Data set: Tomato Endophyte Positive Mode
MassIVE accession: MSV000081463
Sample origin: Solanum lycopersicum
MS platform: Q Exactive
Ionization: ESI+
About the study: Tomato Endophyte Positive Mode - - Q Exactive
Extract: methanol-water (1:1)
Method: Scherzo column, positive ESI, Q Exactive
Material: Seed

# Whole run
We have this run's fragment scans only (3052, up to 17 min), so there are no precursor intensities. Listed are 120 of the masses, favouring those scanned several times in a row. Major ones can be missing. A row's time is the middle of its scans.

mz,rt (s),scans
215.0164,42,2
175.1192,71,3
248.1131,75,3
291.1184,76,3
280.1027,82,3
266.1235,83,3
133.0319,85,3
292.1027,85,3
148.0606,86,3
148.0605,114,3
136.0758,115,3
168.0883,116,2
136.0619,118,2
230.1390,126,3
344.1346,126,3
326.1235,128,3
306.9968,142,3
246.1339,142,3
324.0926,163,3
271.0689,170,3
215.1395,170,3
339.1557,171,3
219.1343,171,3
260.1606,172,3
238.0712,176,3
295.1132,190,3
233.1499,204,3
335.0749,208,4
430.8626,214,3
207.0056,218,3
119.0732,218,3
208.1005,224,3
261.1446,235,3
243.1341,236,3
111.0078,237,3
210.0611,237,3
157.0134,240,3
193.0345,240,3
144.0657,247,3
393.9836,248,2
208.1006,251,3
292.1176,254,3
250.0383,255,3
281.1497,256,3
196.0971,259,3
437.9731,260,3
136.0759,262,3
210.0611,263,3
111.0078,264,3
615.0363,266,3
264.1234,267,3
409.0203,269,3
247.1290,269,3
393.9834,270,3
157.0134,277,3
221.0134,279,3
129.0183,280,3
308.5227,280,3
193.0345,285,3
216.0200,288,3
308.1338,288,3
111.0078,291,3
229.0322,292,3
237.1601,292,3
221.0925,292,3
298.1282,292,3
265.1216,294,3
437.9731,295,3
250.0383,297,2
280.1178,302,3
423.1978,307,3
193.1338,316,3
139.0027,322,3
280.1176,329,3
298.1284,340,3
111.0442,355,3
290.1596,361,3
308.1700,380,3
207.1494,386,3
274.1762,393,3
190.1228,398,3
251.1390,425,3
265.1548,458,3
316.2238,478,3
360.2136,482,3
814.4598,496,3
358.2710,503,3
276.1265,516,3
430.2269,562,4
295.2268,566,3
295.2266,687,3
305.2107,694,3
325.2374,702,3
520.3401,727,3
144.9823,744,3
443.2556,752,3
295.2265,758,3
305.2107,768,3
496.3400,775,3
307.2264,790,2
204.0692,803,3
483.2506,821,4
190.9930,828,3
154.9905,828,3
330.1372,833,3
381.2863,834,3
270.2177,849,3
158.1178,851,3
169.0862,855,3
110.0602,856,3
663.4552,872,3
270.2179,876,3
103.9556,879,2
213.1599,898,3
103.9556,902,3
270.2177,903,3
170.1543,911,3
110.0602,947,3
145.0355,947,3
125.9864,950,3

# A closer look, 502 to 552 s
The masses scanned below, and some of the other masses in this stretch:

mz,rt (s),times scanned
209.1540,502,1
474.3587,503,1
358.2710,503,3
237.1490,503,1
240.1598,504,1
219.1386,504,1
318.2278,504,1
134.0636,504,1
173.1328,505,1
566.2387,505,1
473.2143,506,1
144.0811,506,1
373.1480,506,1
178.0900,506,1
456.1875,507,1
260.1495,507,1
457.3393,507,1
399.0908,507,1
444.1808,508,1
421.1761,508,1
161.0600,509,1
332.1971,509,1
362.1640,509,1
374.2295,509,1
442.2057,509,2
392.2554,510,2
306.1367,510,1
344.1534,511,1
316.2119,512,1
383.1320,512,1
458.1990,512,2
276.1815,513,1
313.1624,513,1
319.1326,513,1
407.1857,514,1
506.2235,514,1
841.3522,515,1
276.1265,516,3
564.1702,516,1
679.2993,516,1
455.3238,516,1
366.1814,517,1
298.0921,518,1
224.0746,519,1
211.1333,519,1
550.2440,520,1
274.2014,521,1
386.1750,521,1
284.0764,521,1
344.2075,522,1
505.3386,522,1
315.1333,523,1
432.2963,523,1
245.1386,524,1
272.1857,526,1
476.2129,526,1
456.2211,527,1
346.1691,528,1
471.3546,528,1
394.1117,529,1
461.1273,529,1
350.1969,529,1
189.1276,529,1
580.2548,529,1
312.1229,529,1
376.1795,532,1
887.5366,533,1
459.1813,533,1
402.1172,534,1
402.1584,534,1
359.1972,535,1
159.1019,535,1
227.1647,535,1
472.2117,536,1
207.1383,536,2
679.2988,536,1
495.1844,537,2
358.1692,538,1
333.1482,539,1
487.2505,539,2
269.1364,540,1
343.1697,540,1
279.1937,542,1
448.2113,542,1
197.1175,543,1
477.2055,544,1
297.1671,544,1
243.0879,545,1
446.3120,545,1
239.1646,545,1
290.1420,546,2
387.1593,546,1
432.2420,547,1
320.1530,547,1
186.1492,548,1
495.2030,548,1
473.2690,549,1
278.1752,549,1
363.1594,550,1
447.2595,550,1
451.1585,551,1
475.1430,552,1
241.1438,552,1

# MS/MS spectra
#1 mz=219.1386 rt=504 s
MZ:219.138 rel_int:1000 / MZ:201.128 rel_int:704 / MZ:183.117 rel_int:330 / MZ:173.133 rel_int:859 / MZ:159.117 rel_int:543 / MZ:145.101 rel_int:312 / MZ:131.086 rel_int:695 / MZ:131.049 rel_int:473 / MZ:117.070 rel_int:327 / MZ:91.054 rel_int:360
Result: The ion is C14H19O2+.
Fragment ions:
219.138 = C14H19O2+ precursor
201.128 = C14H17O+ (loss of H2O)
183.117 = C14H15+ (loss of 2 H2O)
173.133 = C13H17+ (loss of CH2O2)
159.117 = C12H15+ (loss of C2H4O2)
145.101 = C11H13+ (loss of C3H6O2)
131.086 = C10H11+ (loss of C4H8O2)
131.049 = C9H7O+ (loss of C5H12O)
117.070 = C9H9+ (loss of C5H10O2)
91.054 = C7H7+ (loss of C7H12O2)

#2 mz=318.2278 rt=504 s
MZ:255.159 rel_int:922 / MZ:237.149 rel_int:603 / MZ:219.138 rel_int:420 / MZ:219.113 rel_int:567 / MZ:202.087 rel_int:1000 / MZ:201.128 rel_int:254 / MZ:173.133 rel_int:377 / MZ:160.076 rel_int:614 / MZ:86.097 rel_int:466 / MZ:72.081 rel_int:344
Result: Best ion formula, uncertain: C16H32NO5+. This scan alone may not settle the call.
Fragment ions:
255.159 = C14H23O4+
237.149 = C14H21O3+
219.138 = C14H19O2+
201.128 = C14H17O+
173.133 = C13H17+
160.076 = C10H10NO+
86.097 = C5H12N+
72.081 = C4H10N+

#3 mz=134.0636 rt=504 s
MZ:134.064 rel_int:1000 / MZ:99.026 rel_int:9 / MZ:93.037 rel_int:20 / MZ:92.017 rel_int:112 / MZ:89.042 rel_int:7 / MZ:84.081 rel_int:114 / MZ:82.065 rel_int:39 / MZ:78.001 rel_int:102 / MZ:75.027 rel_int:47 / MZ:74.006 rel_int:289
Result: The ion is C5H12NOS+.
Fragment ions:
134.064 = C5H12NOS+ precursor
93.037 = C3H9OS+ (loss of C2H3N)
92.017 = C2H6NOS+ (loss of C3H6)
84.081 = C5H10N+ (loss of H2OS)
82.065 = C5H8N+
78.001 = CH4NOS+ (loss of C4H8)
75.027 = C3H7S+ (loss of C2H5NO)
74.006 = C2H4NS+ (loss of C3H8O)

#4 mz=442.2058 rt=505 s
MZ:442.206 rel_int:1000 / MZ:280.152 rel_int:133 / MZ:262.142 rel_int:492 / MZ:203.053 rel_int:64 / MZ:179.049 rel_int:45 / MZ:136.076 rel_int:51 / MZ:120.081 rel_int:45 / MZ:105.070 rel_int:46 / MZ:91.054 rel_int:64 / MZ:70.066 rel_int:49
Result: Ion C19H33NNaO9+, likely [M+Na]+ of C19H33NO9; structure open.
Fragment ions:
442.206 = C19H33NNaO9+ precursor
280.152 = C13H23NNaO4+ (loss of C6H10O5)
262.142 = C13H21NNaO3+ (loss of C6H12O6)
203.053 = C6H12NaO6+
179.049 = C13H7O+
136.076 = C8H10NO+
120.081 = C8H10N+
105.070 = C8H9+
91.054 = C7H7+
70.066 = C4H8N+

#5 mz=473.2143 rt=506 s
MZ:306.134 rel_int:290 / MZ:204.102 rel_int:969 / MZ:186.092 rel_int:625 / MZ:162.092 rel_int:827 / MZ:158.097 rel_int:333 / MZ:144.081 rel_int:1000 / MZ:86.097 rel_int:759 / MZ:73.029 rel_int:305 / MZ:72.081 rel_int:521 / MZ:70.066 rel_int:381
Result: Ion C21H33N2O10+, likely [M+NH4]+ of C21H29NO10; structure open.
Fragment ions:
306.134 = C16H20NO5+ (loss of C5H13NO5)
204.102 = C12H14NO2+
186.092 = C12H12NO+
162.092 = C10H12NO+
158.097 = C11H12N+
144.081 = C10H10N+
86.097 = C5H12N+
73.029 = C3H5O2+
72.081 = C4H10N+
70.066 = C4H8N+

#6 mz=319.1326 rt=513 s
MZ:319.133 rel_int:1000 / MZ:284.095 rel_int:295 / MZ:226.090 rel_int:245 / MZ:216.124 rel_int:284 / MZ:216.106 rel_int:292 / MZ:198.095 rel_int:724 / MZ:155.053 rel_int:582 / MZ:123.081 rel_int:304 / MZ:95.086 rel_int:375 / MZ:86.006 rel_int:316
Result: Best ion formula, uncertain: C13H23N2O5S+. Another ion of the same compound would help confirm this.
Fragment ions:
319.133 = C13H23N2O5S+ precursor
284.095 = C13H18NO4S+ (loss of H2O + NH3)
226.090 = C11H16NO2S+ (loss of C2H7NO3)
216.106 = C10H18NO2S+ (loss of C3H5NO3)
198.095 = C10H16NOS+ (loss of C3H7NO4)
155.053 = C8H11OS+ (loss of C5H12N2O4)
123.081 = C8H11O+ (loss of C5H12N2O4S)
95.086 = C7H11+
86.006 = C3H4NS+

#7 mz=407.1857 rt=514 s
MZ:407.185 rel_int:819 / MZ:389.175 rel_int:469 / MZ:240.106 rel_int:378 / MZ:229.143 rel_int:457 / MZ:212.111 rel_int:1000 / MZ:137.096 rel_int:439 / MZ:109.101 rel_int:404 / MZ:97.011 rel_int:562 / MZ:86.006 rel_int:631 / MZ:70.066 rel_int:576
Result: Mass differences fit H2O to 389.175. Small ions: 137.096 C9H13O+, 109.101 C8H13+, 70.066 C4H8N+. Often a marker: 70.066 (proline immonium); isomers are possible. Candidate ion formulas, none certain: C17H31N2O7S+ 0.10.

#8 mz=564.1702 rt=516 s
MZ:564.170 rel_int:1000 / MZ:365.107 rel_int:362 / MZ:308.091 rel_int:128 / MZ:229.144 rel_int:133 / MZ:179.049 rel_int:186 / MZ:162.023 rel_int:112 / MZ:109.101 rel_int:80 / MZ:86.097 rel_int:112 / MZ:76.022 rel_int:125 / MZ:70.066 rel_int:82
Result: Small ions: 109.101 C8H13+, 86.097 C5H12N+, 70.066 C4H8N+. Often a marker: 70.066 (proline immonium); isomers are possible. Candidate ion formulas, none certain: C30H30NO8S+ 0.08.

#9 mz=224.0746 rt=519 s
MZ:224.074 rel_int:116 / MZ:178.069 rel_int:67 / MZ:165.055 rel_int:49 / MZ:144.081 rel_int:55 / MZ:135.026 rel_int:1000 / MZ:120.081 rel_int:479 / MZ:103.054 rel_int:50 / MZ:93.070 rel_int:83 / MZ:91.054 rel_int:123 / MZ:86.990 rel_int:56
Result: Tentatively 2-benzyl-1,3-thiazolidine-4-carboxylic acid, O=C(O)C1CSC(Cc2ccccc2)N1 (C11H13NO2S, [M+H]+). Likely class: Carboxylic acids and derivatives.
Candidates for C11H13NO2S [M+H]+, with the chance of each:
2-benzyl-1,3-thiazolidine-4-carboxylic acid, O=C(O)C1CSC(Cc2ccccc2)N1: 0.67
2-(4-methylphenyl)-1,3-thiazolidine-4-carboxylic acid, Cc1ccc(C2NC(C(=O)O)CS2)cc1: 0.04
something else: 0.29
Fragment ions:
224.074 = C11H14NO2S+ precursor
178.069 = C10H12NS+ (loss of CH2O2)
144.081 = C10H10N+ (loss of CH4O2S)
135.026 = C8H7S+ (loss of C3H7NO2)
120.081 = C8H10N+ (loss of C3H4O2S)
103.054 = C8H7+ (loss of C3H7NO2S)
93.070 = C7H9+ (loss of C4H5NO2S)
91.054 = C7H7+ (loss of C4H7NO2S)
86.990 = C3H3OS+ (loss of C8H11NO)

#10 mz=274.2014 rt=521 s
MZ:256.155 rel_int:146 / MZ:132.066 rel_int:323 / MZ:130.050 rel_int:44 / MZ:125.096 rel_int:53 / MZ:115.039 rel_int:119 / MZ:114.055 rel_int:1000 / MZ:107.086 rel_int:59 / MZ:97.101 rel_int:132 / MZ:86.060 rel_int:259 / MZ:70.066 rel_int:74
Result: Best ion formula, uncertain: C14H28NO4+.
Fragment ions:
132.066 = C5H10NO3+ (loss of C9H18O)
130.050 = C5H8NO3+ (loss of C9H20O)
125.096 = C8H13O+ (loss of C6H15NO3)
115.039 = C5H7O3+ (loss of C9H21NO)
114.055 = C5H8NO2+ (loss of C9H20O2)
107.086 = C8H11+
97.101 = C7H13+ (loss of C7H15NO4)
86.060 = C4H8NO+ (loss of C10H20O3)
70.066 = C4H8N+

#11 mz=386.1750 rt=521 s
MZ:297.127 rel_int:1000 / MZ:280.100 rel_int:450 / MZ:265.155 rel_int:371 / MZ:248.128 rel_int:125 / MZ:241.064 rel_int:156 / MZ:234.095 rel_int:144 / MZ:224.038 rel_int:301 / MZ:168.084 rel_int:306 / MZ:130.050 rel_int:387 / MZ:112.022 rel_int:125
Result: Small ions: 130.050 C5H8NO3+. Candidate ion formulas, none certain: C17H28N3O5S+ 0.49.

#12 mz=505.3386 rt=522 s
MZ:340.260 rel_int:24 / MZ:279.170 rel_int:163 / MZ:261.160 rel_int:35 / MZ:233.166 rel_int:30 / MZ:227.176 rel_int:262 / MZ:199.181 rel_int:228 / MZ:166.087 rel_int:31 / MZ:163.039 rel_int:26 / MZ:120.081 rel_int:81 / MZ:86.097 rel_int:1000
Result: [M+H]+ of C27H44N4O5; a weak lead is CC(C)CC(N)C(=O)NC(CC(C)C)C(=O)NC(CC(C)C)C(=O)NC(Cc1ccccc1)C(=O)O or something close to it. Likely class: Polypeptides.
Candidates for C27H44N4O5 [M+H]+, with the chance of each:
CC(C)CC(N)C(=O)NC(CC(C)C)C(=O)NC(CC(C)C)C(=O)NC(Cc1ccccc1)C(=O)O: 0.15
CCC(C)C(N)C(=O)NC(C(=O)NC(C(=O)NC(Cc1ccccc1)C(=O)O)C(C)CC)C(C)CC: 0.06
something else: 0.79
Fragment ions:
279.170 = C15H23N2O3+
227.176 = C12H23N2O2+
199.181 = C11H23N2O+
120.081 = C8H10N+
86.097 = C5H12N+

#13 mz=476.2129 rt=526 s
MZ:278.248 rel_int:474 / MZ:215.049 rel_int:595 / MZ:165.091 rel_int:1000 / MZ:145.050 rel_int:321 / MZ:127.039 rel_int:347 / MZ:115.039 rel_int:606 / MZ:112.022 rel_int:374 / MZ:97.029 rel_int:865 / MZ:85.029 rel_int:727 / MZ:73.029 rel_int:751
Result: Candidate ion formulas, none certain: C21H34NO11+ 0.89. Assuming C21H34NO11+: fragment formulas: 165.091 C10H13O2+, 145.050 C6H9O4+, 127.039 C6H7O3+, 115.039 C5H7O3+, 97.029 C5H5O2+, 85.029 C4H5O2+, 73.029 C3H5O2+.

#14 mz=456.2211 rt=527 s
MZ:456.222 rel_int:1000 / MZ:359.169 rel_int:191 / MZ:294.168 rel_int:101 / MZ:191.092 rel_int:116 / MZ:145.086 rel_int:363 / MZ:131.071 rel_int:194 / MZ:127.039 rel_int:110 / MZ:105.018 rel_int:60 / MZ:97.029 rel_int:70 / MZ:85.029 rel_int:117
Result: Ion C20H35NNaO9+, likely [M+Na]+ of C20H35NO9; structure open. Likely class: Fatty Acyls. This scan alone may not settle the call.
Fragment ions:
456.222 = C20H35NNaO9+ precursor
359.169 = C15H28NaO8+ (loss of C5H7NO)
294.168 = C14H25NNaO4+ (loss of C6H10O5)
191.092 = C8H15O5+
145.086 = C7H13O3+
131.071 = C6H11O3+
127.039 = C6H7O3+
105.018 = C3H5O4+
97.029 = C5H5O2+
85.029 = C4H5O2+

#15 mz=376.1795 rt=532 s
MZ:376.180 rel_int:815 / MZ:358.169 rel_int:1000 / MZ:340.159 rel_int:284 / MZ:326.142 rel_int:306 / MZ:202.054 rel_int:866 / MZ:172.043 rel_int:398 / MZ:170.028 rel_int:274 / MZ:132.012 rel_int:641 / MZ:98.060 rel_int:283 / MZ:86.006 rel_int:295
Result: Ion C17H30NO6S+, likely [M+H]+ of C17H29NO6S; structure open.
Fragment ions:
376.180 = C17H30NO6S+ precursor
358.169 = C17H28NO5S+ (loss of H2O)
340.159 = C17H26NO4S+ (loss of 2 H2O)
326.142 = C16H24NO4S+
202.054 = C8H12NO3S+ (loss of C9H18O3)
172.043 = C7H10NO2S+
170.028 = C7H8NO2S+
132.012 = C4H6NO2S+
98.060 = C5H8NO+
86.006 = C3H4NS+

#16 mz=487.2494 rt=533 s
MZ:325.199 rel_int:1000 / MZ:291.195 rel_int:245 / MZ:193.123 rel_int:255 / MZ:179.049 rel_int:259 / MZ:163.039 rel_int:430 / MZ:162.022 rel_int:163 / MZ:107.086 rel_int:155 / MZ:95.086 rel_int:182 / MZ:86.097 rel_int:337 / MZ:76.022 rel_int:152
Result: Small ions: 107.086 C8H11+, 95.086 C7H11+, 86.097 C5H12N+. Often a marker: 86.097 (leucine or isoleucine immonium); isomers are possible. Candidate ion formulas, none certain: C23H39N2O7S+ 0.14.

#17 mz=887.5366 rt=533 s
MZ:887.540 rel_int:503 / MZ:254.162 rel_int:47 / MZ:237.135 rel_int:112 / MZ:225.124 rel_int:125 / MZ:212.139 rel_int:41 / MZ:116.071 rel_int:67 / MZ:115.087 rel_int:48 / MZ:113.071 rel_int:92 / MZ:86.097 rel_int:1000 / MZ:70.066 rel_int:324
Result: Best ion formula, uncertain: C43H71N10O10+.
Fragment ions:
887.540 = C43H71N10O10+ precursor
254.162 = C11H20N5O2+
237.135 = C11H17N4O2+
225.124 = C11H17N2O3+
212.139 = C10H18N3O2+
116.071 = C5H10NO2+
115.087 = C5H11N2O+
113.071 = C5H9N2O+
86.097 = C5H12N+
70.066 = C4H8N+

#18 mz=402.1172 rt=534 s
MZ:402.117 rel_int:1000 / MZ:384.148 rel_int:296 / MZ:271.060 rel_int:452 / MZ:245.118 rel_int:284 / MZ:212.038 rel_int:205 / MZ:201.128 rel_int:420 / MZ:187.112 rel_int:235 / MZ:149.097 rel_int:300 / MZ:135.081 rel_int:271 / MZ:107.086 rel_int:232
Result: Small ions: 149.097 C10H13O+, 135.081 C9H11O+, 107.086 C8H11+.

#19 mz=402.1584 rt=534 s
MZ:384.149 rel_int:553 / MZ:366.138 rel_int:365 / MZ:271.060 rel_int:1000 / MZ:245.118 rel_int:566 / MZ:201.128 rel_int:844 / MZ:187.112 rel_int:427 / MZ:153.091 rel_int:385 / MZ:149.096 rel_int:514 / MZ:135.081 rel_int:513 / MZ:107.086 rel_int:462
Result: Ion C18H28NO7S+, likely [M+H]+ of C18H27NO7S; structure open.
Fragment ions:
384.149 = C18H26NO6S+ (loss of H2O)
366.138 = C18H24NO5S+ (loss of 2 H2O)
245.118 = C15H17O3+
201.128 = C14H17O+
187.112 = C13H15O+
153.091 = C9H13O2+
149.096 = C10H13O+
135.081 = C9H11O+
107.086 = C8H11+

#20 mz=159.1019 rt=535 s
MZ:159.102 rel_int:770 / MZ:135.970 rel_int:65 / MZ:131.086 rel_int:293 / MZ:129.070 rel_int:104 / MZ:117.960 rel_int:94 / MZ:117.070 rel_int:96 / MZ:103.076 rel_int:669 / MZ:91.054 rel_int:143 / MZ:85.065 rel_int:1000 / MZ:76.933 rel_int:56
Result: Ion C8H15O3+, likely [M+H]+ of C8H14O3; structure open.
Candidates for C8H14O3 [M+H]+, with the chance of each:
oxolan-2-ylmethyl propanoate, CCC(=O)OCC1CCCO1: 0.41
3-oxopropyl 3-methylbutanoate, CC(C)CC(=O)OCCC=O: 0.04
something else: 0.55
Fragment ions:
159.102 = C8H15O3+ precursor
103.076 = C5H11O2+ (loss of C3H4O)
91.054 = C7H7+
85.065 = C5H9O+ (loss of C3H6O2)

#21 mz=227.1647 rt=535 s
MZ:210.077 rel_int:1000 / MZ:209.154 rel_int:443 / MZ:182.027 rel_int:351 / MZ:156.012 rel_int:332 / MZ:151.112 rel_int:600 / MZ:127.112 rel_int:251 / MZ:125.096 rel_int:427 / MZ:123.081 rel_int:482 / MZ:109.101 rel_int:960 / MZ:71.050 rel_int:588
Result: Ion C13H23O3+, likely [M+H]+ of C13H22O3; structure open.
Candidates for C13H22O3 [M+H]+, with the chance of each:
6,6-dimethyl-2,5,10-undecanetrione, CC(=O)CCCC(C)(C)C(=O)CCC(C)=O: 0.19
something else: 0.81
Fragment ions:
209.154 = C13H21O2+ (loss of H2O)
151.112 = C10H15O+ (loss of C3H8O2)
127.112 = C8H15O+ (loss of C5H8O2)
125.096 = C8H13O+ (loss of C5H10O2)
123.081 = C8H11O+ (loss of C5H12O2)
109.101 = C8H13+ (loss of C5H10O3)
71.050 = C4H7O+ (loss of C9H16O2)

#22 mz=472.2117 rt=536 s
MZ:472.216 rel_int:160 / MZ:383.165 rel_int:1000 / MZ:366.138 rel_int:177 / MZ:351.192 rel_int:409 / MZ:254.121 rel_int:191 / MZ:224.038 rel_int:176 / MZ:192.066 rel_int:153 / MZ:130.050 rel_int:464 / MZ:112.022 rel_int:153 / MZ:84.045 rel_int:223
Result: Small ions: 130.050 C5H8NO3+, 84.045 C4H6NO+. Often a marker: 84.045 (glutamate or glutamine fragment); isomers are possible. Candidate ion formulas, none certain: C21H34N3O7S+ 0.47.

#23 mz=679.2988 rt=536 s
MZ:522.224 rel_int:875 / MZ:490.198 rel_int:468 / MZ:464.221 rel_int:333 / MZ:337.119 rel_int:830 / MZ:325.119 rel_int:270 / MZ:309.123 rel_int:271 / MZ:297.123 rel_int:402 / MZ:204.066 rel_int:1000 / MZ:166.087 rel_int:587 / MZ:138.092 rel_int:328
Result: Tentatively Hv-NCC-1, COC(=O)C1C(=O)c2c([nH]c(Cc3[nH]c(C=O)c(C)c3CCO)c2C)C1c1[nH]c(CC2NC(=O)C(C(O)CO)=C2C)c(C)c1CCC(=O)O (C35H42N4O10, [M+H]+). Likely class: Tetrapyrroles and derivatives.
Candidates for C35H42N4O10 [M+H]+, with the chance of each:
Hv-NCC-1, COC(=O)C1C(=O)c2c([nH]c(Cc3[nH]c(C=O)c(C)c3CCO)c2C)C1c1[nH]c(CC2NC(=O)C(C(O)CO)=C2C)c(C)c1CCC(=O)O: 0.58
something else: 0.42
Fragment ions:
522.224 = C28H32N3O7+ (loss of C7H11NO3)
490.198 = C27H28N3O6+ (loss of C8H15NO4)
337.119 = C19H17N2O4+
325.119 = C18H17N2O4+
309.123 = C18H17N2O3+
297.123 = C17H17N2O3+
204.066 = C11H10NO3+
166.087 = C9H12NO2+
138.092 = C8H12NO+

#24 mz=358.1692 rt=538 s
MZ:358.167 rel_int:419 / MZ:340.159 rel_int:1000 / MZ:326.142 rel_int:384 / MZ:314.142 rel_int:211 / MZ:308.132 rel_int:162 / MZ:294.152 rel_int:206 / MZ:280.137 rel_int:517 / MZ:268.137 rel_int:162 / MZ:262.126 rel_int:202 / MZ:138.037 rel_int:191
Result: Best ion formula, uncertain: C17H28NO5S+.
Fragment ions:
358.167 = C17H28NO5S+ precursor
340.159 = C17H26NO4S+ (loss of H2O)
326.142 = C16H24NO4S+ (loss of CH4O)
314.142 = C15H24NO4S+ (loss of C2H4O)
308.132 = C16H22NO3S+
294.152 = C16H24NO2S+ (loss of CH2O2 + H2O)
280.137 = C15H22NO2S+ (loss of C2H6O3)
268.137 = C14H22NO2S+ (loss of C3H6O3)
262.126 = C15H20NOS+
138.037 = C7H8NS+

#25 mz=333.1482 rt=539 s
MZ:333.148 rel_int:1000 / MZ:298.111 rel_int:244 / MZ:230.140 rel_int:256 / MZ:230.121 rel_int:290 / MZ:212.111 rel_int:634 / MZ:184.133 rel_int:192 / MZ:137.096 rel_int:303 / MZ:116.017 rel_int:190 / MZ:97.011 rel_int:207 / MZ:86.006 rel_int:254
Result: Ion C14H25N2O5S+, likely [M+H]+ of C14H24N2O5S; structure open. Likely class: Carboxylic acids and derivatives.
Candidates for C14H24N2O5S [M+H]+, with the chance of each:
O=C(O)CCCCCCCC1NC(C(=O)NCC(=O)O)CS1 (in silico): 0.17
something else: 0.83
Fragment ions:
333.148 = C14H25N2O5S+ precursor
298.111 = C14H20NO4S+ (loss of H2O + NH3)
230.140 = C11H20NO4+ (loss of C3H5NOS)
230.121 = C11H20NO2S+ (loss of C3H5NO3)
212.111 = C11H18NOS+ (loss of C3H7NO4)
184.133 = C10H18NO2+ (loss of C4H7NO3S)
137.096 = C9H13O+ (loss of C5H12N2O4S)
116.017 = C4H6NOS+
97.011 = C5H5S+
86.006 = C3H4NS+

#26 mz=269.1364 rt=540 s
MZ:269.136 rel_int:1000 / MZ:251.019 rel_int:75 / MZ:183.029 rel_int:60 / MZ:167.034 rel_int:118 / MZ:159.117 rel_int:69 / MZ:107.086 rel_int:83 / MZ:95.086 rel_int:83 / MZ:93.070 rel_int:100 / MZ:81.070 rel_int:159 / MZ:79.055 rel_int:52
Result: Small ions: 159.117 C12H15+, 107.086 C8H11+, 95.086 C7H11+, 93.070 C7H9+, 81.070 C6H9+, 79.055 C6H7+.

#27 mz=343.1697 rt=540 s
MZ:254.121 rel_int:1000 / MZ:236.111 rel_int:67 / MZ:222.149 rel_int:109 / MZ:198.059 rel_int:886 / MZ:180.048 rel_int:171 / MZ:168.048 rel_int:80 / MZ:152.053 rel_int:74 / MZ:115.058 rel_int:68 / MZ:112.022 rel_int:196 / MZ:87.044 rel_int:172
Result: Small ions: 87.044 C4H7O2+. Candidate ion formulas, none certain: C16H27N2O4S+ 0.18.

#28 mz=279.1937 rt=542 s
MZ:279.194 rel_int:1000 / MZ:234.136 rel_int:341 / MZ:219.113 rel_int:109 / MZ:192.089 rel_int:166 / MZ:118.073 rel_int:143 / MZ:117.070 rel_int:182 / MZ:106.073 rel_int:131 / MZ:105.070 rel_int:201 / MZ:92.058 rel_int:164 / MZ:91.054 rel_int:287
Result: Best ion formula, uncertain: C20H24N+. What was isolated is the M+1 isotope of that ion.

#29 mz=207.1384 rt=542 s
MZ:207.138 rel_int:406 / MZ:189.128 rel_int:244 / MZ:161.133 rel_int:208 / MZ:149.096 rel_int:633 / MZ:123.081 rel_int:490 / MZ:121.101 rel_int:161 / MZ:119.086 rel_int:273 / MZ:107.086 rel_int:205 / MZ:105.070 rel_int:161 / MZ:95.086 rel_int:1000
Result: The ion is C13H19O2+. May be an in-source fragment.
Fragment ions:
207.138 = C13H19O2+ precursor
189.128 = C13H17O+ (loss of H2O)
161.133 = C12H17+ (loss of CH2O2)
149.096 = C10H13O+ (loss of C3H6O)
123.081 = C8H11O+ (loss of C5H8O)
121.101 = C9H13+ (loss of C4H6O2)
119.086 = C9H11+ (loss of C4H8O2)
107.086 = C8H11+ (loss of C5H8O2)
105.070 = C8H9+ (loss of C5H10O2)
95.086 = C7H11+ (loss of C6H8O2)

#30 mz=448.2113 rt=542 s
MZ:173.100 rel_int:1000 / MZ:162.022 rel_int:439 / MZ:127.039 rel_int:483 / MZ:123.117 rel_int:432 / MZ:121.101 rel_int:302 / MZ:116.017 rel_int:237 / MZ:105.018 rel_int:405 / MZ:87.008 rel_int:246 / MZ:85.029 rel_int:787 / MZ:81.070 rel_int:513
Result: Best ion formula, uncertain: C19H34N3O7S+. Likely class: Carboxylic acids and derivatives.
Fragment ions:
173.100 = C9H17OS+
162.022 = C5H8NO3S+
127.039 = C6H7O3+
123.117 = C9H15+
121.101 = C9H13+
116.017 = C4H6NOS+
105.018 = C3H5O4+
87.008 = C3H3O3+
85.029 = C4H5O2+
81.070 = C6H9+

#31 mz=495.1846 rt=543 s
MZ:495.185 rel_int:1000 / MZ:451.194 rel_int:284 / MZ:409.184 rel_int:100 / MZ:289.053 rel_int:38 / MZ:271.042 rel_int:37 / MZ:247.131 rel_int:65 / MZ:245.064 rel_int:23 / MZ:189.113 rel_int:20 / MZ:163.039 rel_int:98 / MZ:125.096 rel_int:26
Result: Ion C22H32NaO11+, likely [M+Na]+ of C22H32O11; structure open.
Fragment ions:
495.185 = C22H32NaO11+ precursor
451.194 = C21H32NaO9+ (loss of CO2)
409.184 = C19H30NaO8+ (loss of C3H2O3)
289.053 = C9H14NaO9+
271.042 = C9H12NaO8+
247.131 = C13H20NaO3+
245.064 = C8H14NaO7+
189.113 = C9H17O4+
163.039 = C9H7O3+
125.096 = C8H13O+

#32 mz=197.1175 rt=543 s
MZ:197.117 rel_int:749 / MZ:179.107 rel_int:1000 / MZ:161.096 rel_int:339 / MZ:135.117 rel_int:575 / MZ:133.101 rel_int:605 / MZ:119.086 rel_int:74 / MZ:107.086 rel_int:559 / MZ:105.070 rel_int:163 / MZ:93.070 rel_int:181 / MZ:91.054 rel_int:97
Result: Neutral formula C11H16O3 ([M+H]+); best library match Loliolide, SMILES CC1(C)CC(O)CC2(C)OC(=O)C=C12. Compound class: Benzofurans.
Fragment ions:
197.117 = C11H17O3+ precursor
179.107 = C11H15O2+ (loss of H2O)
161.096 = C11H13O+ (loss of 2 H2O)
135.117 = C10H15+ (loss of CH2O3)
133.101 = C10H13+ (loss of CH2O2 + H2O)
119.086 = C9H11+ (loss of C2H6O3)
107.086 = C8H11+ (loss of C3H6O3)
105.070 = C8H9+ (loss of C3H8O3)
93.070 = C7H9+ (loss of C4H8O3)
91.054 = C7H7+ (loss of C4H10O3)

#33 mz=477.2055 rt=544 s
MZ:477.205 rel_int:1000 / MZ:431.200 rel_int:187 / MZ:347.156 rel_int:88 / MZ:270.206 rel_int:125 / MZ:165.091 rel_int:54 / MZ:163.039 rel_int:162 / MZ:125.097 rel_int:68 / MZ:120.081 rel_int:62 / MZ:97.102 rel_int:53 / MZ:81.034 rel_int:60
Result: Mass differences fit CH2O2 to 431.200. Candidate ion formulas, none certain: C24H33N2O6S+ 0.63. The first would be C24H32N2O6S as [M+H]+. Assuming C24H33N2O6S+: assigned ions: 431.200 C23H31N2O4S+, 270.206 C15H28NO3+, 165.091 C10H13O2+, 163.039 C9H7O3+, 125.097 C8H13O+, 120.081 C8H10N+, 97.102 C7H13+, 81.034 C5H5O+.

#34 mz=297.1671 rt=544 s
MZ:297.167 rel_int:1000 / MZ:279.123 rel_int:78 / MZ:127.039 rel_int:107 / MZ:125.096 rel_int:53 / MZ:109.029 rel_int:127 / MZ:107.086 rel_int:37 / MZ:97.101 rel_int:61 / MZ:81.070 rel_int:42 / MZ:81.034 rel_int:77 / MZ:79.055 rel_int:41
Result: Best ion formula, uncertain: C14H26NaO5+. The call may need more than this one scan.
Fragment ions:
297.167 = C14H26NaO5+ precursor
127.039 = C6H7O3+
125.096 = C8H13O+ (loss of C6H13NaO4)
109.029 = C6H5O2+
107.086 = C8H11+
97.101 = C7H13+
81.070 = C6H9+
81.034 = C5H5O+
79.055 = C6H7+

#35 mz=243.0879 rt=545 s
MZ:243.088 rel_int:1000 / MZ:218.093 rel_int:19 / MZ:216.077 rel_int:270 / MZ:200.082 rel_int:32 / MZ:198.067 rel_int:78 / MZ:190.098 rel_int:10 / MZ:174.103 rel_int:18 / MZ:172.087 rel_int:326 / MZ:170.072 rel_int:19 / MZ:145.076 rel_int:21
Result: Neutral formula C12H10N4O2 ([M+H]+); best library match lumichrome, SMILES Cc1cc2nc3nc(O)nc(O)c3nc2cc1C. Compound class: Organoheterocyclic compounds / Pteridines and derivatives.
Fragment ions:
243.088 = C12H11N4O2+ precursor
216.077 = C11H10N3O2+ (loss of HCN)
200.082 = C11H10N3O+ (loss of HNCO)
198.067 = C11H8N3O+ (loss of CH3NO)
172.087 = C10H10N3+ (loss of C2HNO2)
170.072 = C10H8N3+ (loss of C2H3NO2)
145.076 = C9H9N2+ (loss of C3H2N2O2)

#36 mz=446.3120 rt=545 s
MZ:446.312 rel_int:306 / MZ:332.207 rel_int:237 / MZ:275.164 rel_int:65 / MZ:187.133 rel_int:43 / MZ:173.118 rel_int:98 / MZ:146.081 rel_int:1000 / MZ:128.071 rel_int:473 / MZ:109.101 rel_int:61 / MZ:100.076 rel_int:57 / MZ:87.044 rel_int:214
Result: Best ion formula, uncertain: C23H44NO7+.
Fragment ions:
446.312 = C23H44NO7+ precursor
332.207 = C16H30NO6+ (loss of C7H14O)
187.133 = C10H19O3+
173.118 = C9H17O3+
146.081 = C6H12NO3+
128.071 = C6H10NO2+
109.101 = C8H13+
100.076 = C5H10NO+
87.044 = C4H7O2+

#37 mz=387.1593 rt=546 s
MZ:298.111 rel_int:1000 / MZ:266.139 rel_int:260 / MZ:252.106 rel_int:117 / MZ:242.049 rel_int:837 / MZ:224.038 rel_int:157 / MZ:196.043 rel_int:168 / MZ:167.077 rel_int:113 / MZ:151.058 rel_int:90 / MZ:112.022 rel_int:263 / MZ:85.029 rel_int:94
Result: Small ions: 85.029 C4H5O2+. Candidate ion formulas, none certain: C17H27N2O6S+ 0.48.

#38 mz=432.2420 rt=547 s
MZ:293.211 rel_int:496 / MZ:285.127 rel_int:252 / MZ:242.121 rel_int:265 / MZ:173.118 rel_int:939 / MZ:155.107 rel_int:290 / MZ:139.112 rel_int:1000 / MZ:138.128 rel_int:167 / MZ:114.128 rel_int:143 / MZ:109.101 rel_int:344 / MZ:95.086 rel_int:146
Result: Best ion formula, uncertain: C21H38NO6S+. This scan alone may not settle the call.
Fragment ions:
293.211 = C18H29O3+ (loss of C3H9NO3S)
242.121 = C12H20NO2S+ (loss of C9H18O4)
173.118 = C9H17O3+
155.107 = C9H15O2+
139.112 = C9H15O+
138.128 = C9H16N+
114.128 = C7H16N+
109.101 = C8H13+
95.086 = C7H11+

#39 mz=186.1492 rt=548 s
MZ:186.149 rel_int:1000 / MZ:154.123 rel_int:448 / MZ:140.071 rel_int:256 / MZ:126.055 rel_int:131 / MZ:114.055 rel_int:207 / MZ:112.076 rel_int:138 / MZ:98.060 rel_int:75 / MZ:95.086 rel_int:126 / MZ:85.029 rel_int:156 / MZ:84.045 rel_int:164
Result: The ion is C10H20NO2+.
Fragment ions:
186.149 = C10H20NO2+ precursor
154.123 = C9H16NO+ (loss of CH4O)
114.055 = C5H8NO2+ (loss of C5H12)
112.076 = C6H10NO+ (loss of C4H10O)
98.060 = C5H8NO+ (loss of C5H12O)
95.086 = C7H11+ (loss of C3H9NO2)
85.029 = C4H5O2+ (loss of C6H15N)
84.045 = C4H6NO+ (loss of C6H14O)

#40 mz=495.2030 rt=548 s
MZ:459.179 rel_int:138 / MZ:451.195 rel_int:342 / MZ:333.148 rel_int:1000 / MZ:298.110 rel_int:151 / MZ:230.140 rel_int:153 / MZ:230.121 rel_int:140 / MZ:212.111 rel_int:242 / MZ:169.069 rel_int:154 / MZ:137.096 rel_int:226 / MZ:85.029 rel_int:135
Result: Small ions: 137.096 C9H13O+, 85.029 C4H5O2+.

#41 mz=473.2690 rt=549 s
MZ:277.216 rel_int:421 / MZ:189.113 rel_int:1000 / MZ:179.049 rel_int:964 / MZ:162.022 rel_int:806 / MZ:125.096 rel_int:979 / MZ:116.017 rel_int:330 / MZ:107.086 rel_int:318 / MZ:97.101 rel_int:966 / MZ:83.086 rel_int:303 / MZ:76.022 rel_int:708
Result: Small ions: 125.096 C8H13O+, 107.086 C8H11+, 97.101 C7H13+, 83.086 C6H11+. Candidate ion formulas, none certain: C23H41N2O6S+ 0.46.

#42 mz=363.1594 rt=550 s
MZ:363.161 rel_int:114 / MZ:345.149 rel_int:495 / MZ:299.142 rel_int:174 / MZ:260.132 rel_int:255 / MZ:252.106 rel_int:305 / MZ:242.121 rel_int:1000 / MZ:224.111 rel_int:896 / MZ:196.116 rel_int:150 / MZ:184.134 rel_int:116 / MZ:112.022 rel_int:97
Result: Ion C15H27N2O6S+, likely [M+H]+ of C15H26N2O6S; structure open. Likely class: Carboxylic acids and derivatives.
Candidates for C15H26N2O6S [M+H]+, with the chance of each:
O=C(O)CCCCCCCC(O)C1NC(C(=O)NCC(=O)O)CS1 (in silico): 0.15
something else: 0.85
Fragment ions:
363.161 = C15H27N2O6S+ precursor
345.149 = C15H25N2O5S+ (loss of H2O)
299.142 = C14H23N2O3S+ (loss of CH2O2 + H2O)
260.132 = C12H22NO3S+ (loss of C3H5NO3)
252.106 = C13H18NO2S+
242.121 = C12H20NO2S+ (loss of C3H7NO4)
224.111 = C12H18NOS+ (loss of C3H9NO5)
196.116 = C11H18NS+ (loss of C4H9NO6)
184.134 = C10H18NO2+ (loss of C5H9NO4S)
112.022 = C5H6NS+

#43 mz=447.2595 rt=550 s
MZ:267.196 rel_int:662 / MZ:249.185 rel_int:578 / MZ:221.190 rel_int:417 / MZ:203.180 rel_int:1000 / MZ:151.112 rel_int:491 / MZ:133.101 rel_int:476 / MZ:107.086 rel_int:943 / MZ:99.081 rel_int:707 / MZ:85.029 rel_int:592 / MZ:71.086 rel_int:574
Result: Best ion formula, uncertain: C22H39O9+.
Fragment ions:
267.196 = C16H27O3+ (loss of C6H12O6)
249.185 = C16H25O2+ (loss of C6H14O7)
221.190 = C15H25O+
203.180 = C15H23+
151.112 = C10H15O+
133.101 = C10H13+
107.086 = C8H11+
99.081 = C6H11O+
85.029 = C4H5O2+
71.086 = C5H11+

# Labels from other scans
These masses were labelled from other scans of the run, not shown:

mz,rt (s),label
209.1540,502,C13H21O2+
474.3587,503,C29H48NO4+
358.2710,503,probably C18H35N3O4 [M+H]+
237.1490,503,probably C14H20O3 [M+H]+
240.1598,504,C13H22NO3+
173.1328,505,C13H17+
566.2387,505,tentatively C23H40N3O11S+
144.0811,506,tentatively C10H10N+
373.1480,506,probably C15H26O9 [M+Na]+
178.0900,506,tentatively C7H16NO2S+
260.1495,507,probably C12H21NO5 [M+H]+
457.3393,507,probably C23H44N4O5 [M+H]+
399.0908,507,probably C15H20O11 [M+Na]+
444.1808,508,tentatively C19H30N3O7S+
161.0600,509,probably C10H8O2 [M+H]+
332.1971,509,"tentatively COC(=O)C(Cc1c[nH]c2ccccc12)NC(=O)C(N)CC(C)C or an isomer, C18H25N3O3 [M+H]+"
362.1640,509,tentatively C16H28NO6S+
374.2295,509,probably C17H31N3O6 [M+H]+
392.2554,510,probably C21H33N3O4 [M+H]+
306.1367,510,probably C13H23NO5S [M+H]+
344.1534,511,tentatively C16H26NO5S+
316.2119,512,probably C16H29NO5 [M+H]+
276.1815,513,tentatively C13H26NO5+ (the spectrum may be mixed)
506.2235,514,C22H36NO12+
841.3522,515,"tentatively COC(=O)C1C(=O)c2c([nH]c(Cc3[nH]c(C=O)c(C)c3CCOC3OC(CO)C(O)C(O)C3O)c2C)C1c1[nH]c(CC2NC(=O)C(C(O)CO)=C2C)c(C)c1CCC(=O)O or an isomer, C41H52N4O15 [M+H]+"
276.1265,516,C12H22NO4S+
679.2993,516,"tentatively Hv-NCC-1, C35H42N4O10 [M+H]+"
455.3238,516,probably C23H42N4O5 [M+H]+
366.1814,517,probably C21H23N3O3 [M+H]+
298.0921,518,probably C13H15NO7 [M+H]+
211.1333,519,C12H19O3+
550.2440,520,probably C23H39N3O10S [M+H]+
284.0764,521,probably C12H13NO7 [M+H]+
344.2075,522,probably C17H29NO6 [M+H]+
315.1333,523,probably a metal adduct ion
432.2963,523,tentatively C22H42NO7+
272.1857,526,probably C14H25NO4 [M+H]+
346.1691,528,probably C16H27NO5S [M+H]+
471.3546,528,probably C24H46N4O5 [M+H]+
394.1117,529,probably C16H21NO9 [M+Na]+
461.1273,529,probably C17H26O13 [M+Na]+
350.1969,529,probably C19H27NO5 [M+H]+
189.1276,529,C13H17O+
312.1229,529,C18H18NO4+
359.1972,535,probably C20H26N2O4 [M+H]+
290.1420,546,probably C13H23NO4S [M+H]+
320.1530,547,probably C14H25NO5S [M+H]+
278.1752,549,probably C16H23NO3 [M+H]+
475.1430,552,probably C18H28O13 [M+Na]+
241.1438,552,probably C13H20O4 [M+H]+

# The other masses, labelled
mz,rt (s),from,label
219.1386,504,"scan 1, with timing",probably [M+H-H2O]+ of the molecule that gives 237.1490 (C14H20O3)
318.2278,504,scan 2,tentatively C16H32NO5+
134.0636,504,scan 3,C5H12NOS+
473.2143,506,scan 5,probably C21H29NO10 [M+NH4]+
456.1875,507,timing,probably [M+H]+ of the molecule that gives 473.2143 (C21H29NO10)
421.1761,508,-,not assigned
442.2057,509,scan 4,probably C19H33NO9 [M+Na]+
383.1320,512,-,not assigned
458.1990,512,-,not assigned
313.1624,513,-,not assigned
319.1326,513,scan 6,tentatively C13H23N2O5S+
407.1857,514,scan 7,not assigned
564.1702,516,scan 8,not assigned
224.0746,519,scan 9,"tentatively 2-benzyl-1,3-thiazolidine-4-carboxylic acid, C11H13NO2S [M+H]+"
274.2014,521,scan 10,tentatively C14H28NO4+
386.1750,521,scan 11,not assigned
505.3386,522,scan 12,"tentatively CC(C)CC(N)C(=O)NC(CC(C)C)C(=O)NC(CC(C)C)C(=O)NC(Cc1ccccc1)C(=O)O or an isomer, C27H44N4O5 [M+H]+"
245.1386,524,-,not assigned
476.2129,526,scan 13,not assigned
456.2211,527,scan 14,probably C20H35NO9 [M+Na]+
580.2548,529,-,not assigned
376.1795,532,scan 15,probably C17H29NO6S [M+H]+
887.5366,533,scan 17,tentatively C43H71N10O10+
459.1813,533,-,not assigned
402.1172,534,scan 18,not assigned
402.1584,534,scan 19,probably C18H27NO7S [M+H]+
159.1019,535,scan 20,probably C8H14O3 [M+H]+
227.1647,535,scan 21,probably C13H22O3 [M+H]+
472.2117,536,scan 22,not assigned
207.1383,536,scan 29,C13H19O2+
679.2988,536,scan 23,"tentatively Hv-NCC-1, C35H42N4O10 [M+H]+"
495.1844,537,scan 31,probably C22H32O11 [M+Na]+
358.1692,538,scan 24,tentatively C17H28NO5S+
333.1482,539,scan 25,probably C14H24N2O5S [M+H]+
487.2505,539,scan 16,not assigned
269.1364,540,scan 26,not assigned
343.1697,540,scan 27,not assigned
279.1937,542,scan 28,perhaps an isotope peak of C20H24N+
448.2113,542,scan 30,tentatively C19H34N3O7S+
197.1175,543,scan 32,"putatively Loliolide, C11H16O3 [M+H]+"
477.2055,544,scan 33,not assigned
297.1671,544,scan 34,tentatively C14H26NaO5+
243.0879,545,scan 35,"putatively lumichrome, C12H10N4O2 [M+H]+"
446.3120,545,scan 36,tentatively C23H44NO7+
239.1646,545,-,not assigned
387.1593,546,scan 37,not assigned
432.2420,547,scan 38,tentatively C21H38NO6S+
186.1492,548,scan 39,C10H20NO2+
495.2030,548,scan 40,not assigned
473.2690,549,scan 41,not assigned
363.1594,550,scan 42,probably C15H26N2O6S [M+H]+
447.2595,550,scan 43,tentatively C22H39O9+
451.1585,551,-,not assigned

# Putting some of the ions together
- At 503 s, 2 masses probably come from one molecule, C14H20O3: 237.1490 [M+H]+ and 219.1386 [M+H-H2O]+.
- At 506 s, 2 masses probably come from one molecule, C21H29NO10: 473.2143 [M+NH4]+ and 456.1875 [M+H]+.